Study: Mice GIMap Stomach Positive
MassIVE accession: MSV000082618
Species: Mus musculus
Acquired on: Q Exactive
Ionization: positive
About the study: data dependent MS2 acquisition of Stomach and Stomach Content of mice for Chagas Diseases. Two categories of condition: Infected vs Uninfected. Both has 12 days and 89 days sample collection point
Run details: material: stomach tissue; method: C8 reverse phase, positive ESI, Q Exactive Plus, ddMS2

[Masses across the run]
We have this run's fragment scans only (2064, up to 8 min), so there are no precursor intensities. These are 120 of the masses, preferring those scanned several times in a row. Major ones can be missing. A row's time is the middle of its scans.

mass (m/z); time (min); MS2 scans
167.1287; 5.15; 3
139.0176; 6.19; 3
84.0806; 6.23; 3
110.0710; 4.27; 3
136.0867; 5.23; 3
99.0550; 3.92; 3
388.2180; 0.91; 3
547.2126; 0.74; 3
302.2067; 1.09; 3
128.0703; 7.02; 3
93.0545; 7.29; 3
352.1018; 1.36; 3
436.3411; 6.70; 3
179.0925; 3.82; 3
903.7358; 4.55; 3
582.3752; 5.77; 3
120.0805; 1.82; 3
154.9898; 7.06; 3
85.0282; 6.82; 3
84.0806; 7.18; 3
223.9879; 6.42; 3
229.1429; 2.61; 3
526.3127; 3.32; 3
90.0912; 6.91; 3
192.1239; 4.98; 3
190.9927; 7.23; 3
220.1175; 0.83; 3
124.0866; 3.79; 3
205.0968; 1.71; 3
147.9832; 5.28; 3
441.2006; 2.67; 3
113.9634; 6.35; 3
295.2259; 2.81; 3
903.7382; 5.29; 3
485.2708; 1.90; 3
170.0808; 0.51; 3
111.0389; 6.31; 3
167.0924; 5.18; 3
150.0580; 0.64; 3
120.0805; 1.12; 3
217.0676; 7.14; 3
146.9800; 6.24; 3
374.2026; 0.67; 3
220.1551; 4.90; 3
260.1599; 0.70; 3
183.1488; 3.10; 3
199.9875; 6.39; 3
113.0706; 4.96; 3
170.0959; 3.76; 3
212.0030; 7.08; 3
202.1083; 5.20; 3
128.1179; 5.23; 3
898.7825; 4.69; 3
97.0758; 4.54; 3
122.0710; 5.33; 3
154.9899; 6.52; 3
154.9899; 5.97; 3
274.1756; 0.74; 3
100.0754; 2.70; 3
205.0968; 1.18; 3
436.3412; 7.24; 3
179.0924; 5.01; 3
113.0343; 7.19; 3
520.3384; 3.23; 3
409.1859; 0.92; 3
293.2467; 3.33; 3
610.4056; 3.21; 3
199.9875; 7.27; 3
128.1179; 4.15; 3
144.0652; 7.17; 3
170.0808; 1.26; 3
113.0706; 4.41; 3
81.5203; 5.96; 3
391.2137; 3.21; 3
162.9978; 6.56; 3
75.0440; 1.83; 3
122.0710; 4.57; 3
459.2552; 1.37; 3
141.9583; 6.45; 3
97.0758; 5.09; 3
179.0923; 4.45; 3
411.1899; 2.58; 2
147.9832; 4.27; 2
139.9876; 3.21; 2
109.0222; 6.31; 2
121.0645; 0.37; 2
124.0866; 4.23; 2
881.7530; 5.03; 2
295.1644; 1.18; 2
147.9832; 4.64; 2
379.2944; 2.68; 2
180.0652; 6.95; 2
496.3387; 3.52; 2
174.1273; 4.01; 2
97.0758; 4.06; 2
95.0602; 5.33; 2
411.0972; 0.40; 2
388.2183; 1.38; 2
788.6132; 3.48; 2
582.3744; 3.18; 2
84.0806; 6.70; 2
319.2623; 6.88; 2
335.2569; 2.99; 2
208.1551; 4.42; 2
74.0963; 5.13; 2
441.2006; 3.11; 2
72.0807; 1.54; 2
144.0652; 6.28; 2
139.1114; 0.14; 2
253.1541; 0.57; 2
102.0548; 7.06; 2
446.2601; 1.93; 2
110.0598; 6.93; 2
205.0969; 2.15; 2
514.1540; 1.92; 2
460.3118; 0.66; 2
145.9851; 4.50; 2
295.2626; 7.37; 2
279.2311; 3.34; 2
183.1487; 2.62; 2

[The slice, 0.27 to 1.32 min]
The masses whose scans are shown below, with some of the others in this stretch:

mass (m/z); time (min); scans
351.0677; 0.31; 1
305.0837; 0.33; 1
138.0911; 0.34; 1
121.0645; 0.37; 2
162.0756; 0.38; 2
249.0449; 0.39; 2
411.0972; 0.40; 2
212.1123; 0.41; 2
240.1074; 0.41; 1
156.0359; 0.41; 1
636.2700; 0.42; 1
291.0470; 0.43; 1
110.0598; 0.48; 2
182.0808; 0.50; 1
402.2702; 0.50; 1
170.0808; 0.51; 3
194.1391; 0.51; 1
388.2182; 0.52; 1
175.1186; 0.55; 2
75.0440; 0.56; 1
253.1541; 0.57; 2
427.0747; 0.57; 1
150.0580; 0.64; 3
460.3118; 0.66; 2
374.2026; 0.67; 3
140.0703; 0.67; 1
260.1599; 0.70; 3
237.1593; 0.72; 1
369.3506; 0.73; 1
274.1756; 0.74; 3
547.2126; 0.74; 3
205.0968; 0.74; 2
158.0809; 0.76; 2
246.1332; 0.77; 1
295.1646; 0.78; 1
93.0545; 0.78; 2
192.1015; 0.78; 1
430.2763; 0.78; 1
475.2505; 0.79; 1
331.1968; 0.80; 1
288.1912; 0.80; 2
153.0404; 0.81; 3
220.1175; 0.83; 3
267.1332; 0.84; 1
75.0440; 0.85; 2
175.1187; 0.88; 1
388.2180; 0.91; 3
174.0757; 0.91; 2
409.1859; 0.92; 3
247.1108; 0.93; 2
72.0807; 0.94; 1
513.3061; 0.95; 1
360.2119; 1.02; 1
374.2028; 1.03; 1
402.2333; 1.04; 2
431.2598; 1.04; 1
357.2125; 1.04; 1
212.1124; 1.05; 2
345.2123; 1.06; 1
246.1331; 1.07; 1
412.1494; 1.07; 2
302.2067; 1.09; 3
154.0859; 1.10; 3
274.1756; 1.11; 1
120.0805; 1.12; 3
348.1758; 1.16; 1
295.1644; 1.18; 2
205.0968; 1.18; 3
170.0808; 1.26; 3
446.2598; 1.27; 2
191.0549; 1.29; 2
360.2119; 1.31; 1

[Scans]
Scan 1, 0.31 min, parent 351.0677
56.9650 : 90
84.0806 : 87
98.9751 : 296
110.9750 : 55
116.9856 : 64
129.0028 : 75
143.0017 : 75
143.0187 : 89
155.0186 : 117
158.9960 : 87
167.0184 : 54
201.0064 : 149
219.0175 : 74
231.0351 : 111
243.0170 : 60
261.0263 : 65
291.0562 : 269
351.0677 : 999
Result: Small ions: 84.0806 C5H10N+. Possible markers: 84.0806 (lysine or pipecolate immonium).

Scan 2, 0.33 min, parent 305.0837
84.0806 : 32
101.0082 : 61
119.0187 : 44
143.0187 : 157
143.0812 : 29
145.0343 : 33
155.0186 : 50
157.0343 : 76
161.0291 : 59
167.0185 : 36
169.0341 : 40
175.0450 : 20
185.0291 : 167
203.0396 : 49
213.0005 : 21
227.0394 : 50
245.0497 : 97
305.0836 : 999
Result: Small ions: 143.0812 C6H11N2O2+, 84.0806 C5H10N+. Possible markers: 84.0806 (lysine or pipecolate immonium).

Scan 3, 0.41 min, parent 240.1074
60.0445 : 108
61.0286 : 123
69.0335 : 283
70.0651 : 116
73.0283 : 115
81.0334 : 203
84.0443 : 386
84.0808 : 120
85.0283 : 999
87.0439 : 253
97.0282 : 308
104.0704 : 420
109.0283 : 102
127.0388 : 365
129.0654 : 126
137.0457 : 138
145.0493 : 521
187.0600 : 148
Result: Ion formula probably C8H18NO7+.
Peaks:
- 61.0286 C2H5O2+
- 69.0335 C4H5O+
- 73.0283 C3H5O2+
- 81.0334 C5H5O+
- 85.0283 C4H5O2+
- 87.0439 C4H7O2+
- 97.0282 C5H5O2+
- 109.0283 C6H5O2+
- 127.0388 C6H7O3+
- 145.0493 C6H9O4+
- 187.0600 C8H11O5+ (2 H2O + NH3 lost)

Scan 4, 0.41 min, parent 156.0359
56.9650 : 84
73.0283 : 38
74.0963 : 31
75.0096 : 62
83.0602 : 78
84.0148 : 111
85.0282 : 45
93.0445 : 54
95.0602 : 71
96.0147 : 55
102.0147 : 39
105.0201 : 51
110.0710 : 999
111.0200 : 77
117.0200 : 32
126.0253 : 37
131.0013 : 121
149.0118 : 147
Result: Small ions: 95.0602 C5H7N2+, 93.0445 C5H5N2+, 83.0602 C4H7N2+.

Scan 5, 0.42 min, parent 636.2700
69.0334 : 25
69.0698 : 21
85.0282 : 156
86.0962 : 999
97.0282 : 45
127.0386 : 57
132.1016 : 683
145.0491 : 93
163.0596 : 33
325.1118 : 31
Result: Tentative formulas, best first: C24H46NO18+ 0.89. Assuming C24H46NO18+: fragment formulas: 145.0491 C6H9O4+, 132.1016 C6H14NO2+, 127.0386 C6H7O3+, 97.0282 C5H5O2+, 86.0962 C5H12N+, 85.0282 C4H5O2+.

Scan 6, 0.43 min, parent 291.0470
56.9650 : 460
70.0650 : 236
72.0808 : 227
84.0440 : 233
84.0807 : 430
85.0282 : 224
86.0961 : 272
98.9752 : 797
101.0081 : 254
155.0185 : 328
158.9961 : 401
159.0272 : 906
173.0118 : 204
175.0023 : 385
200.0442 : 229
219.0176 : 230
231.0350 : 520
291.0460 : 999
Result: Likely calcium adduct ion: CaC12H15N2O2S+.

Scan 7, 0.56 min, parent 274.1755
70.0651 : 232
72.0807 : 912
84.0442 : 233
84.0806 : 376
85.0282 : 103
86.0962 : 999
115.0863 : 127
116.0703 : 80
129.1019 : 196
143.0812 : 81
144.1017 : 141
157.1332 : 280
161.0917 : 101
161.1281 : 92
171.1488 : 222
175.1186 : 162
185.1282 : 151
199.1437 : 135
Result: Ion formula probably C12H24N3O4+. Likely class: Carboxylic acids and derivatives.
Ranked candidates for C12H23N3O4 [M+H]+:
- Ile-Ala-Ala, CCC(C)C(N)C(=O)NC(C)C(=O)NC(C)C(=O)O: 0.14
- Ala-Ile-Ala, CCC(C)C(NC(=O)C(C)N)C(=O)NC(C)C(=O)O: 0.14
- Leu-Ala-Ala, CC(C)CC(N)C(=O)NC(C)C(=O)NC(C)C(=O)O: 0.13
- Ala-Ala-Ile, CCC(C)C(NC(=O)C(C)NC(=O)C(C)N)C(=O)O: 0.04
- not listed: 0.55
Peaks:
- 70.0651 C4H8N+
- 72.0807 C4H10N+
- 84.0442 C4H6NO+
- 84.0806 C5H10N+
- 85.0282 C4H5O2+
- 86.0962 C5H12N+
- 115.0863 C5H11N2O+
- 116.0703 C5H10NO2+
- 129.1019 C6H13N2O+
- 143.0812 C6H11N2O2+
- 144.1017 C7H14NO2+
- 157.1332 C8H17N2O+
- 161.0917 C6H13N2O3+
- 161.1281 C7H17N2O2+
- 171.1488 C9H19N2O+
- 185.1282 C9H17N2O2+ (C3H7NO2 lost)
- 199.1437 C10H19N2O2+ (C2H5NO2 lost)

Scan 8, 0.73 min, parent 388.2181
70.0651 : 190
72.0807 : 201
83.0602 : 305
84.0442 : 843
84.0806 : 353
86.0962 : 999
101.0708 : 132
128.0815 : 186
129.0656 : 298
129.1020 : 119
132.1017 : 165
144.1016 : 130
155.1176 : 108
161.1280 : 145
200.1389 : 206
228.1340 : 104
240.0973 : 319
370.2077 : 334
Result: [M+H]+ of C16H29N5O6; a weak lead is Gln-Gln-Leu, CC(C)CC(NC(=O)C(CCC(N)=O)NC(=O)C(N)CCC(N)=O)C(=O)O or something close to it. Likely class: Polypeptides.
Ranked candidates for C16H29N5O6 [M+H]+:
- Gln-Gln-Leu, CC(C)CC(NC(=O)C(CCC(N)=O)NC(=O)C(N)CCC(N)=O)C(=O)O: 0.43
- Gln-Gln-Ile, CCC(C)C(NC(=O)C(CCC(N)=O)NC(=O)C(N)CCC(N)=O)C(=O)O: 0.10
- not listed: 0.47
Peaks:
- 70.0651 C4H8N+
- 72.0807 C4H10N+
- 83.0602 C4H7N2+
- 84.0442 C4H6NO+
- 84.0806 C5H10N+
- 86.0962 C5H12N+
- 101.0708 C4H9N2O+
- 128.0815 C5H10N3O+
- 129.0656 C5H9N2O2+
- 129.1020 C6H13N2O+
- 132.1017 C6H14NO2+
- 144.1016 C7H14NO2+
- 155.1176 C8H15N2O+
- 161.1280 C7H17N2O2+
- 200.1389 C9H18N3O2+
- 228.1340 C10H18N3O3+
- 240.0973 C10H14N3O4+
- 370.2077 C16H28N5O5+ (H2O lost)

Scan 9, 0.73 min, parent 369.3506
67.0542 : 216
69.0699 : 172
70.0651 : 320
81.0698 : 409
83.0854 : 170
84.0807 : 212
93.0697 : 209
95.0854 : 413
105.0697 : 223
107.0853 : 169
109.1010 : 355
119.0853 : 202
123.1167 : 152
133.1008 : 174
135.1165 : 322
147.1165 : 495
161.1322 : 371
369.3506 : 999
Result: Small ions: 161.1322 C12H17+, 147.1165 C11H15+, 135.1165 C10H15+, 133.1008 C10H13+, 123.1167 C9H15+, 119.0853 C9H11+, 109.1010 C8H13+, 107.0853 C8H11+, 105.0697 C8H9+, 95.0854 C7H11+, 93.0697 C7H9+, 84.0807 C5H10N+, 83.0854 C6H11+, 81.0698 C6H9+, 70.0651 C4H8N+, 69.0699 C5H9+, 67.0542 C5H7+. Possible markers: 84.0807 (lysine or pipecolate immonium), 70.0651 (proline immonium).

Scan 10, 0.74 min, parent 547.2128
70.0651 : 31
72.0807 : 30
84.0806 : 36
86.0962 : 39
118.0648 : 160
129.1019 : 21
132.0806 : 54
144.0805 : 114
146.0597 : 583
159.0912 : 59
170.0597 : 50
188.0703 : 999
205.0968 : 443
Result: Tentative formulas, best first: C23H35N2O13+ 0.32. Small ions: 159.0912 C10H11N2+, 144.0805 C10H10N+, 132.0806 C9H10N+, 118.0648 C8H8N+.

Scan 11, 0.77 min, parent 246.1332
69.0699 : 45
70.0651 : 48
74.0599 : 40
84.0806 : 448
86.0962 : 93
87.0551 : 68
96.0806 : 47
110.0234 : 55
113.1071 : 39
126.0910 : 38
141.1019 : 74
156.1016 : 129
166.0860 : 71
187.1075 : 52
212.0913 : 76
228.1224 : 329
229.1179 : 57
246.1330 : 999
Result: Composition C11H20NO5+; not identified further. A better scan would help confirm this.
Peaks:
- 69.0699 C5H9+
- 70.0651 C4H8N+
- 74.0599 C3H8NO+
- 84.0806 C5H10N+
- 86.0962 C5H12N+
- 96.0806 C6H10N+
- 110.0234 C5H4NO2+
- 126.0910 C7H12NO+
- 156.1016 C8H14NO2+ (C3H6O3 lost)
- 166.0860 C9H12NO2+
- 212.0913 C10H14NO4+
- 228.1224 C11H18NO4+ (H2O lost)
- 246.1330 C11H20NO5+ precursor

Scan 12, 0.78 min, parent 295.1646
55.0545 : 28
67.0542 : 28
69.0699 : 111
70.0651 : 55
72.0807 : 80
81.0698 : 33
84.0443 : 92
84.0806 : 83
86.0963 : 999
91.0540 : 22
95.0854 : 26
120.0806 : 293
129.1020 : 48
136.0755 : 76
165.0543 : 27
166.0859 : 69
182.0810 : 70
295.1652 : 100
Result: [M+H]+ of C15H22N2O4; a weak lead is H-Leu-Tyr-OH, CC(C)CC(N)C(=O)NC(Cc1ccc(O)cc1)C(=O)O or something close to it. Likely class: Carboxylic acids and derivatives.
Peaks:
- 69.0699 C5H9+
- 70.0651 C4H8N+
- 72.0807 C4H10N+
- 84.0443 C4H6NO+
- 84.0806 C5H10N+
- 86.0963 C5H12N+
- 120.0806 C8H10N+
- 129.1020 C6H13N2O+
- 136.0755 C8H10NO+
- 166.0859 C9H12NO2+
- 182.0810 C9H12NO3+
- 295.1652 C15H23N2O4+ precursor

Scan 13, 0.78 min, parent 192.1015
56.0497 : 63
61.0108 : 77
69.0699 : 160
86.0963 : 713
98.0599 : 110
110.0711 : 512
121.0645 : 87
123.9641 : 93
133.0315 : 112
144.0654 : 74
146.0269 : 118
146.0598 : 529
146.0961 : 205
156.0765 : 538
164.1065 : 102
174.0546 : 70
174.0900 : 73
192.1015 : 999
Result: Composition C11H14NO2+; not identified further.

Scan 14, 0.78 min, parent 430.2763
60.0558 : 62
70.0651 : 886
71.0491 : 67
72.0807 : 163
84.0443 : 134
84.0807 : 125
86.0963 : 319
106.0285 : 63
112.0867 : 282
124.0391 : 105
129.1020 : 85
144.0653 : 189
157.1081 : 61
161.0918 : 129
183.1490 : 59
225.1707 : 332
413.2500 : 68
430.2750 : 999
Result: Ion C18H36N7O5+, likely [M+H]+ of C18H35N7O5; structure open. Likely class: Polypeptides.
Peaks:
- 70.0651 C4H8N+
- 71.0491 C4H7O+
- 72.0807 C4H10N+
- 84.0443 C4H6NO+
- 84.0807 C5H10N+
- 86.0963 C5H12N+
- 106.0285 C6H4NO+
- 112.0867 C5H10N3+
- 124.0391 C6H6NO2+
- 129.1020 C6H13N2O+
- 144.0653 C6H10NO3+
- 157.1081 C6H13N4O+
- 161.0918 C6H13N2O3+
- 183.1490 C10H19N2O+
- 225.1707 C11H21N4O+
- 413.2500 C18H33N6O5+ (NH3 lost)
- 430.2750 C18H36N7O5+ precursor

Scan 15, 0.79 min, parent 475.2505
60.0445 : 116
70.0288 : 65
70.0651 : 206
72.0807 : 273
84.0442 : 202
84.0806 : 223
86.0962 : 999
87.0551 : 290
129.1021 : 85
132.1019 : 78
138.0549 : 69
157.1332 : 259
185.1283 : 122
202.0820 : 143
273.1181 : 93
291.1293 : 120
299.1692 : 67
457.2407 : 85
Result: Ion C19H35N6O8+, likely [M+H]+ of C19H34N6O8; structure open.
Peaks:
- 60.0445 C2H6NO+
- 70.0288 C3H4NO+
- 70.0651 C4H8N+
- 72.0807 C4H10N+
- 84.0442 C4H6NO+
- 84.0806 C5H10N+
- 86.0962 C5H12N+
- 87.0551 C3H7N2O+
- 129.1021 C6H13N2O+
- 132.1019 C6H14NO2+
- 138.0549 C7H8NO2+
- 157.1332 C8H17N2O+
- 185.1283 C9H17N2O2+
- 202.0820 C7H12N3O4+
- 273.1181 C10H17N4O5+
- 291.1293 C10H19N4O6+
- 299.1692 C12H27O8+
- 457.2407 C19H33N6O7+ (H2O lost)

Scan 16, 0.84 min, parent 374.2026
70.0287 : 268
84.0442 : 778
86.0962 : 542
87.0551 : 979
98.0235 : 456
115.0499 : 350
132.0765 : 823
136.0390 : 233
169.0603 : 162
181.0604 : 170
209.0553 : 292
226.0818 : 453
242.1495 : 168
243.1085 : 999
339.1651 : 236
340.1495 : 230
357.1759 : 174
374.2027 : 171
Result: [M+H]+ of C15H27N5O6; a weak lead is Asn-Gln-Ile, CCC(C)C(NC(=O)C(CCC(N)=O)NC(=O)C(N)CC(N)=O)C(=O)O or something close to it. Likely class: Polypeptides.
Ranked candidates for C15H27N5O6 [M+H]+:
- Asn-Gln-Ile, CCC(C)C(NC(=O)C(CCC(N)=O)NC(=O)C(N)CC(N)=O)C(=O)O: 0.20
- Asn-Gln-Leu, CC(C)CC(NC(=O)C(CCC(N)=O)NC(=O)C(N)CC(N)=O)C(=O)O: 0.11
- not listed: 0.69
Peaks:
- 70.0287 C3H4NO+
- 84.0442 C4H6NO+
- 86.0962 C5H12N+
- 87.0551 C3H7N2O+
- 98.0235 C4H4NO2+
- 115.0499 C4H7N2O2+
- 132.0765 C4H10N3O2+
- 136.0390 C7H6NO2+
- 169.0603 C7H9N2O3+
- 181.0604 C8H9N2O3+
- 226.0818 C9H12N3O4+
- 242.1495 C11H20N3O3+
- 243.1085 C9H15N4O4+
- 339.1651 C15H23N4O5+ (H2O + NH3 lost)
- 357.1759 C15H25N4O6+ (NH3 lost)
- 374.2027 C15H28N5O6+ precursor

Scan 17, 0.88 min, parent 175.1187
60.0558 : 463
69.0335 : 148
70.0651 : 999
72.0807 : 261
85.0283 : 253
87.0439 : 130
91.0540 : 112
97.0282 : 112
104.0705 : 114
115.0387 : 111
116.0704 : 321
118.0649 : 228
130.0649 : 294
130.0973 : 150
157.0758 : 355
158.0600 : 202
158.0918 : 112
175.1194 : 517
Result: Tentatively Arginine, NC(N)=NCCCC(N)C(=O)O (C6H14N4O2, [M+H]+). Likely class: Carboxylic acids and derivatives.
Ranked candidates for C6H14N4O2 [M+H]+:
- Arginine, NC(N)=NCCCC(N)C(=O)O: 0.56
- 3-amino-5-(diaminomethylideneamino)pentanoic acid, N=C(N)NCCC(N)CC(=O)O: 0.03
- not listed: 0.41
Peaks:
- 69.0335 C4H5O+
- 70.0651 C4H8N+
- 72.0807 C4H10N+
- 85.0283 C4H5O2+ (C2H10N4 lost)
- 87.0439 C4H7O2+ (C2H8N4 lost)
- 104.0705 C4H10NO2+ (C2H5N3 lost)
- 116.0704 C5H10NO2+ (CH5N3 lost)
- 130.0973 C5H12N3O+ (CH3NO lost)
- 158.0918 C6H12N3O2+ (NH3 lost)
- 175.1194 C6H15N4O2+ precursor

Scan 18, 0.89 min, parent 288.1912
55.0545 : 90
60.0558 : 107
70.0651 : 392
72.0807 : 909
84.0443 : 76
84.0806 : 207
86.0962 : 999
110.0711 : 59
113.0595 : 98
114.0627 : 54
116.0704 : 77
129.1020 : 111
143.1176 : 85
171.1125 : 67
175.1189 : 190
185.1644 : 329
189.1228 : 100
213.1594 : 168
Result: [M+H]+ of C13H25N3O4; a weak lead is Ile-Val-Gly, CCC(C)C(N)C(=O)NC(C(=O)NCC(=O)O)C(C)C or something close to it. Likely class: Polypeptides.
Ranked candidates for C13H25N3O4 [M+H]+:
- Ile-Val-Gly, CCC(C)C(N)C(=O)NC(C(=O)NCC(=O)O)C(C)C: 0.43
- Val-Ile-Gly, CCC(C)C(NC(=O)C(N)C(C)C)C(=O)NCC(=O)O: 0.04
- not listed: 0.53
Peaks:
- 55.0545 C4H7+
- 70.0651 C4H8N+
- 72.0807 C4H10N+
- 84.0443 C4H6NO+
- 84.0806 C5H10N+
- 86.0962 C5H12N+
- 110.0711 C5H8N3+
- 113.0595 C6H9O2+
- 116.0704 C5H10NO2+
- 129.1020 C6H13N2O+
- 143.1176 C7H15N2O+
- 171.1125 C8H15N2O2+
- 185.1644 C10H21N2O+
- 189.1228 C8H17N2O3+ (C5H9NO lost)
- 213.1594 C11H21N2O2+ (C2H5NO2 lost)

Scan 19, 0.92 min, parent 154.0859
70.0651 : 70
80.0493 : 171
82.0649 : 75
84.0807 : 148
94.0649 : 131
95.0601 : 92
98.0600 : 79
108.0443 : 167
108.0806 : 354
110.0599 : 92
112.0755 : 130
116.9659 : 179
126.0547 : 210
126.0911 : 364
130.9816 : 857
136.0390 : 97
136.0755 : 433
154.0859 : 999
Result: Composition C8H12NO2+; not identified further.
Ranked candidates for C8H13NO3 [M+H-H2O]+:
- 4-oxo-4-pyrrolidin-2-ylbutanoic acid, O=C(O)CCC(=O)C1CCCN1: 0.10
- not listed: 0.90
Peaks:
- 70.0651 C4H8N+ (C4H4O2 lost)
- 80.0493 C5H6N+ (C3H6O2 lost)
- 82.0649 C5H8N+ (C3H4O2 lost)
- 84.0807 C5H10N+ (C3H2O2 lost)
- 94.0649 C6H8N+ (C2H4O2 lost)
- 98.0600 C5H8NO+ (C3H4O lost)
- 108.0443 C6H6NO+ (C2H6O lost)
- 108.0806 C7H10N+ (CH2O2 lost)
- 110.0599 C6H8NO+ (C2H4O lost)
- 112.0755 C6H10NO+ (C2H2O lost)
- 126.0547 C6H8NO2+ (C2H4 lost)
- 126.0911 C7H12NO+ (CO lost)
- 136.0755 C8H10NO+ (H2O lost)
- 154.0859 C8H12NO2+ precursor

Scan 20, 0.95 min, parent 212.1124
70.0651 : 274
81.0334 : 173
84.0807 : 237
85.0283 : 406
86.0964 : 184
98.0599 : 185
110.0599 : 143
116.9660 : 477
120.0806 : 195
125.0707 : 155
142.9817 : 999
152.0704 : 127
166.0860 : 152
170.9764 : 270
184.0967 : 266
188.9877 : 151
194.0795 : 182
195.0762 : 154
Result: Ion formula probably C7H18NO6+.

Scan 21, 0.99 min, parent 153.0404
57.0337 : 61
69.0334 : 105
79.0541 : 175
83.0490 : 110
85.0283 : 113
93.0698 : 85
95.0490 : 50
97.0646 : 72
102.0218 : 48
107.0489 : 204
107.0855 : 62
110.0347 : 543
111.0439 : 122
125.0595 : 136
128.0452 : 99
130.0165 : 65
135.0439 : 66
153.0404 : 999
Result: Ion C5H5N4O2+, likely [M+H]+ of C5H4N4O2; structure open.

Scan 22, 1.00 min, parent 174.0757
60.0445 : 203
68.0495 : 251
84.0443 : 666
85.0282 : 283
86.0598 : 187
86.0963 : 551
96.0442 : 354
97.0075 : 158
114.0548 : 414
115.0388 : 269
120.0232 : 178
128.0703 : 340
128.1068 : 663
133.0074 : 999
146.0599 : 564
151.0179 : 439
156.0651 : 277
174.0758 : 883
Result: Ion formula probably C7H12NO4+.
Peaks:
- 60.0445 C2H6NO+
- 68.0495 C4H6N+
- 84.0443 C4H6NO+ (C3H6O3 lost)
- 85.0282 C4H5O2+ (C3H7NO2 lost)
- 86.0598 C4H8NO+ (C3H4O3 lost)
- 86.0963 C5H12N+ (C2O4 lost)
- 96.0442 C5H6NO+ (C2H6O3 lost)
- 114.0548 C5H8NO2+ (C2H4O2 lost)
- 115.0388 C5H7O3+ (C2H5NO lost)
- 128.0703 C6H10NO2+ (CH2O2 lost)
- 156.0651 C7H10NO3+ (H2O lost)
- 174.0758 C7H12NO4+ precursor

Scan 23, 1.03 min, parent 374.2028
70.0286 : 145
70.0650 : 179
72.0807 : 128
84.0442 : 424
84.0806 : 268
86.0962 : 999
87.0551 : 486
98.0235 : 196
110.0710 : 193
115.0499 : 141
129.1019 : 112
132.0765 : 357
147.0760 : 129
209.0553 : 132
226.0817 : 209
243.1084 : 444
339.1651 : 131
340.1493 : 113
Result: [M+H]+ of C15H27N5O6; a weak lead is Asn-Gln-Ile, CCC(C)C(NC(=O)C(CCC(N)=O)NC(=O)C(N)CC(N)=O)C(=O)O or something close to it. Likely class: Polypeptides.
Ranked candidates for C15H27N5O6 [M+H]+:
- Asn-Gln-Ile, CCC(C)C(NC(=O)C(CCC(N)=O)NC(=O)C(N)CC(N)=O)C(=O)O: 0.35
- Asn-Gln-Leu, CC(C)CC(NC(=O)C(CCC(N)=O)NC(=O)C(N)CC(N)=O)C(=O)O: 0.06
- not listed: 0.59
Peaks:
- 70.0286 C3H4NO+
- 70.0650 C4H8N+
- 72.0807 C4H10N+
- 84.0442 C4H6NO+
- 84.0806 C5H10N+
- 86.0962 C5H12N+
- 87.0551 C3H7N2O+
- 98.0235 C4H4NO2+
- 110.0710 C5H8N3+
- 115.0499 C4H7N2O2+
- 129.1019 C6H13N2O+
- 132.0765 C4H10N3O2+
- 147.0760 C5H11N2O3+
- 226.0817 C9H12N3O4+
- 243.1084 C9H15N4O4+
- 339.1651 C15H23N4O5+ (H2O + NH3 lost)

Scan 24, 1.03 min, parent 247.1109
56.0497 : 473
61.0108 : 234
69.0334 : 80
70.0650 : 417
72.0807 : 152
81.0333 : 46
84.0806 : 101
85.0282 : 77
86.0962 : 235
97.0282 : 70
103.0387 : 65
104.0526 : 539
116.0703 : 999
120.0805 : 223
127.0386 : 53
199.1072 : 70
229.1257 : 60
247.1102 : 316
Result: [M+H]+ of C10H18N2O3S; probably Methionylproline, CSCCC(N)C(=O)N1CCCC1C(=O)O or a near isomer. Likely class: Carboxylic acids and derivatives.
Peaks:
- 56.0497 C3H6N+
- 61.0108 C2H5S+
- 69.0334 C4H5O+
- 70.0650 C4H8N+
- 72.0807 C4H10N+
- 81.0333 C5H5O+
- 84.0806 C5H10N+
- 85.0282 C4H5O2+
- 86.0962 C5H12N+
- 97.0282 C5H5O2+
- 103.0387 C4H7O3+
- 104.0526 C4H10NS+
- 116.0703 C5H10NO2+
- 120.0805 C8H10N+
- 127.0386 C6H7O3+
- 199.1072 C9H15N2O3+ (CH4S lost)
- 247.1102 C10H19N2O3S+ precursor

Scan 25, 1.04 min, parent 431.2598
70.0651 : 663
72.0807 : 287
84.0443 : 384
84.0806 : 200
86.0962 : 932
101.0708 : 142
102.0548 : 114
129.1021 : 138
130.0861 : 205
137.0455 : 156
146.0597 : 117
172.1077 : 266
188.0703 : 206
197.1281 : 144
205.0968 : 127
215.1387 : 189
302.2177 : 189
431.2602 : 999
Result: Ion formula probably C18H35N6O6+.
Peaks:
- 70.0651 C4H8N+
- 72.0807 C4H10N+
- 84.0443 C4H6NO+
- 84.0806 C5H10N+
- 86.0962 C5H12N+
- 101.0708 C4H9N2O+
- 102.0548 C4H8NO2+
- 129.1021 C6H13N2O+
- 130.0861 C6H12NO2+
- 137.0455 C5H5N4O+
- 146.0597 C9H8NO+
- 172.1077 C7H14N3O2+
- 188.0703 C11H10NO2+
- 197.1281 C10H17N2O2+
- 205.0968 C11H13N2O2+
- 215.1387 C10H19N2O3+
- 302.2177 C13H28N5O3+
- 431.2602 C18H35N6O6+ precursor

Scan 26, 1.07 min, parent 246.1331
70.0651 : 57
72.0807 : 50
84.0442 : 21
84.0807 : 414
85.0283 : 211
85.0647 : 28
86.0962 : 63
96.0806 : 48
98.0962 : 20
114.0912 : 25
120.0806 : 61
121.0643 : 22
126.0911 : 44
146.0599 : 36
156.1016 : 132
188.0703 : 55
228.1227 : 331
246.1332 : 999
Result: [M+H]+ of CAR 4:1;O, C11H19NO5 (rule-based lipid annotation).
Peaks:
- 70.0651 C4H8N+
- 72.0807 C4H10N+
- 84.0442 C4H6NO+
- 84.0807 C5H10N+
- 85.0283 C4H5O2+
- 85.0647 C5H9O+
- 86.0962 C5H12N+
- 96.0806 C6H10N+
- 98.0962 C6H12N+
- 114.0912 C6H12NO+
- 120.0806 C8H10N+
- 121.0643 C8H9O+
- 126.0911 C7H12NO+
- 146.0599 C9H8NO+
- 156.1016 C8H14NO2+ (C3H6O3 lost)
- 228.1227 C11H18NO4+ (H2O lost)
- 246.1332 C11H20NO5+ precursor

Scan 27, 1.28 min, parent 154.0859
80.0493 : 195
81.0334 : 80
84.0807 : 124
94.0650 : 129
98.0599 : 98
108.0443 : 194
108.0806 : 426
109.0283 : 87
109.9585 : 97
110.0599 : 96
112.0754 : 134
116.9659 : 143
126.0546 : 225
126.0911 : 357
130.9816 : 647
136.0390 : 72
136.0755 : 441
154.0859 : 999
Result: Composition C8H12NO2+; not identified further.
Ranked candidates for C8H13NO3 [M+H-H2O]+:
- 4-oxo-4-pyrrolidin-2-ylbutanoic acid, O=C(O)CCC(=O)C1CCCN1: 0.10
- not listed: 0.90
Peaks:
- 80.0493 C5H6N+ (C3H6O2 lost)
- 81.0334 C5H5O+ (C3H7NO lost)
- 84.0807 C5H10N+ (C3H2O2 lost)
- 94.0650 C6H8N+ (C2H4O2 lost)
- 98.0599 C5H8NO+ (C3H4O lost)
- 108.0443 C6H6NO+ (C2H6O lost)
- 108.0806 C7H10N+ (CH2O2 lost)
- 109.0283 C6H5O2+ (C2H7N lost)
- 110.0599 C6H8NO+ (C2H4O lost)
- 112.0754 C6H10NO+ (C2H2O lost)
- 126.0546 C6H8NO2+ (C2H4 lost)
- 126.0911 C7H12NO+ (CO lost)
- 136.0755 C8H10NO+ (H2O lost)
- 154.0859 C8H12NO2+ precursor

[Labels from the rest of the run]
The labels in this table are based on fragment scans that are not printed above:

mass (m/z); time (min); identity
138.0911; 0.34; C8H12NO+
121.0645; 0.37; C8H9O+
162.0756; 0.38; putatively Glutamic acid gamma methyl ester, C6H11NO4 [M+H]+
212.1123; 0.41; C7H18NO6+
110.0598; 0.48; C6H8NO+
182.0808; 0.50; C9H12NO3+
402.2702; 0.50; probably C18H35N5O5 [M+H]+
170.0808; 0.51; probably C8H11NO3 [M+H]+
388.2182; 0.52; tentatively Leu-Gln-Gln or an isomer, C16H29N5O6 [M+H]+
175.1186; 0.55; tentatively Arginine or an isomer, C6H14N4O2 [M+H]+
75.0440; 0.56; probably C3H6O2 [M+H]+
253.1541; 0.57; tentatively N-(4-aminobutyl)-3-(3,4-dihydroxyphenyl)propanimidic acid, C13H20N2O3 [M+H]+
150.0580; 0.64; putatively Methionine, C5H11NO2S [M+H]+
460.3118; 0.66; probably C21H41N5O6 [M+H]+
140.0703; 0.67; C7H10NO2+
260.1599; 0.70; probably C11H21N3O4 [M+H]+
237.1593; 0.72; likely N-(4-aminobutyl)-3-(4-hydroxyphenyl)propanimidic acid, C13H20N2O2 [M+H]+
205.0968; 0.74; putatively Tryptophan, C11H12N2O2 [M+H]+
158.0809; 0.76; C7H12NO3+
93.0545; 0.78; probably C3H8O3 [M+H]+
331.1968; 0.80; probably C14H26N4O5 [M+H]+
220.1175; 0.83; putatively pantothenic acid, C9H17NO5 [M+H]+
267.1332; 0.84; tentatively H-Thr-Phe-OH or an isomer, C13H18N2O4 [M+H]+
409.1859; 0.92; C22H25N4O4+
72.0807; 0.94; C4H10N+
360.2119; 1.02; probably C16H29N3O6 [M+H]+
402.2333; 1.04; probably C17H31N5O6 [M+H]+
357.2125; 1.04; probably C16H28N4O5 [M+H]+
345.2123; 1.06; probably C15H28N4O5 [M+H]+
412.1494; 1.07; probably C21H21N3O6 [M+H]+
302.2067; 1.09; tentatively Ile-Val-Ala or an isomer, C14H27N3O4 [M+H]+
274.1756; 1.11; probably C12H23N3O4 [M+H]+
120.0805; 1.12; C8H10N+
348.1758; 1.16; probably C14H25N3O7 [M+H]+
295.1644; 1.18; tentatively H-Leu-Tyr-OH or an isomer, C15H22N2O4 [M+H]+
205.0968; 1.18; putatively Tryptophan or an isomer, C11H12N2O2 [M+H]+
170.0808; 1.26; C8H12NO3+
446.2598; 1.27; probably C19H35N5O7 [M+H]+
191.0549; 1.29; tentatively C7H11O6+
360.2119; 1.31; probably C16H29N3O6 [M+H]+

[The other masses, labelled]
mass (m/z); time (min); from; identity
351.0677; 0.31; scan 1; unknown
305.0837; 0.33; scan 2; unknown
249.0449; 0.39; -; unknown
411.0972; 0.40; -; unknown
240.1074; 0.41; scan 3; tentatively C8H18NO7+
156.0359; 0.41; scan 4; unknown
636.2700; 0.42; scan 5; unknown
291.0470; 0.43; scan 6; probably a calcium adduct ion
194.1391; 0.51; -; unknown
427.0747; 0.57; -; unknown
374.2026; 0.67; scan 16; tentatively Asn-Gln-Ile or an isomer, C15H27N5O6 [M+H]+
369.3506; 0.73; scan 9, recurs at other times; unknown (perhaps background, or a peak's tail)
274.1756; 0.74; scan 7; tentatively C12H24N3O4+
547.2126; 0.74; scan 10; unknown
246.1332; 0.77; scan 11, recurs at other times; probably C11H20NO5+ (perhaps background, or a peak's tail)
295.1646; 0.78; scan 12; tentatively H-Leu-Tyr-OH or an isomer, C15H22N2O4 [M+H]+
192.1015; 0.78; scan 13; probably C11H14NO2+
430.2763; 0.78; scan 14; probably C18H35N7O5 [M+H]+
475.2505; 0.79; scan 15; probably C19H34N6O8 [M+H]+
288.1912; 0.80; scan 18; tentatively Ile-Val-Gly or an isomer, C13H25N3O4 [M+H]+
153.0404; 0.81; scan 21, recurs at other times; probably C5H4N4O2 [M+H]+ (perhaps background, or a peak's tail)
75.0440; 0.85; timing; probably [M+H-H2O]+ of the molecule that gives 93.0545 (C3H8O3)
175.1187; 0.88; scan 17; tentatively Arginine, C6H14N4O2 [M+H]+
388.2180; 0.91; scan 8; tentatively Gln-Gln-Leu or an isomer, C16H29N5O6 [M+H]+
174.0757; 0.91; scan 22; tentatively C7H12NO4+
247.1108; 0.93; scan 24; likely Methionylproline or an isomer, C10H18N2O3S [M+H]+
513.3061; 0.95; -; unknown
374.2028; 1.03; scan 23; tentatively Asn-Gln-Ile or an isomer, C15H27N5O6 [M+H]+
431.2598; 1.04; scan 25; tentatively C18H35N6O6+
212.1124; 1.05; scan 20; tentatively C7H18NO6+
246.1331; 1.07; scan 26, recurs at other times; CAR 4:1;O, C11H19NO5 [M+H]+ (perhaps background, or a peak's tail)
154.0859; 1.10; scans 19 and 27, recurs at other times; C8H12NO2+ (perhaps background, or a peak's tail)

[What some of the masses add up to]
- At 0.78 min, 2 masses probably come from one molecule, C3H8O3: 93.0545 [M+H]+ and 75.0440 [M+H-H2O]+.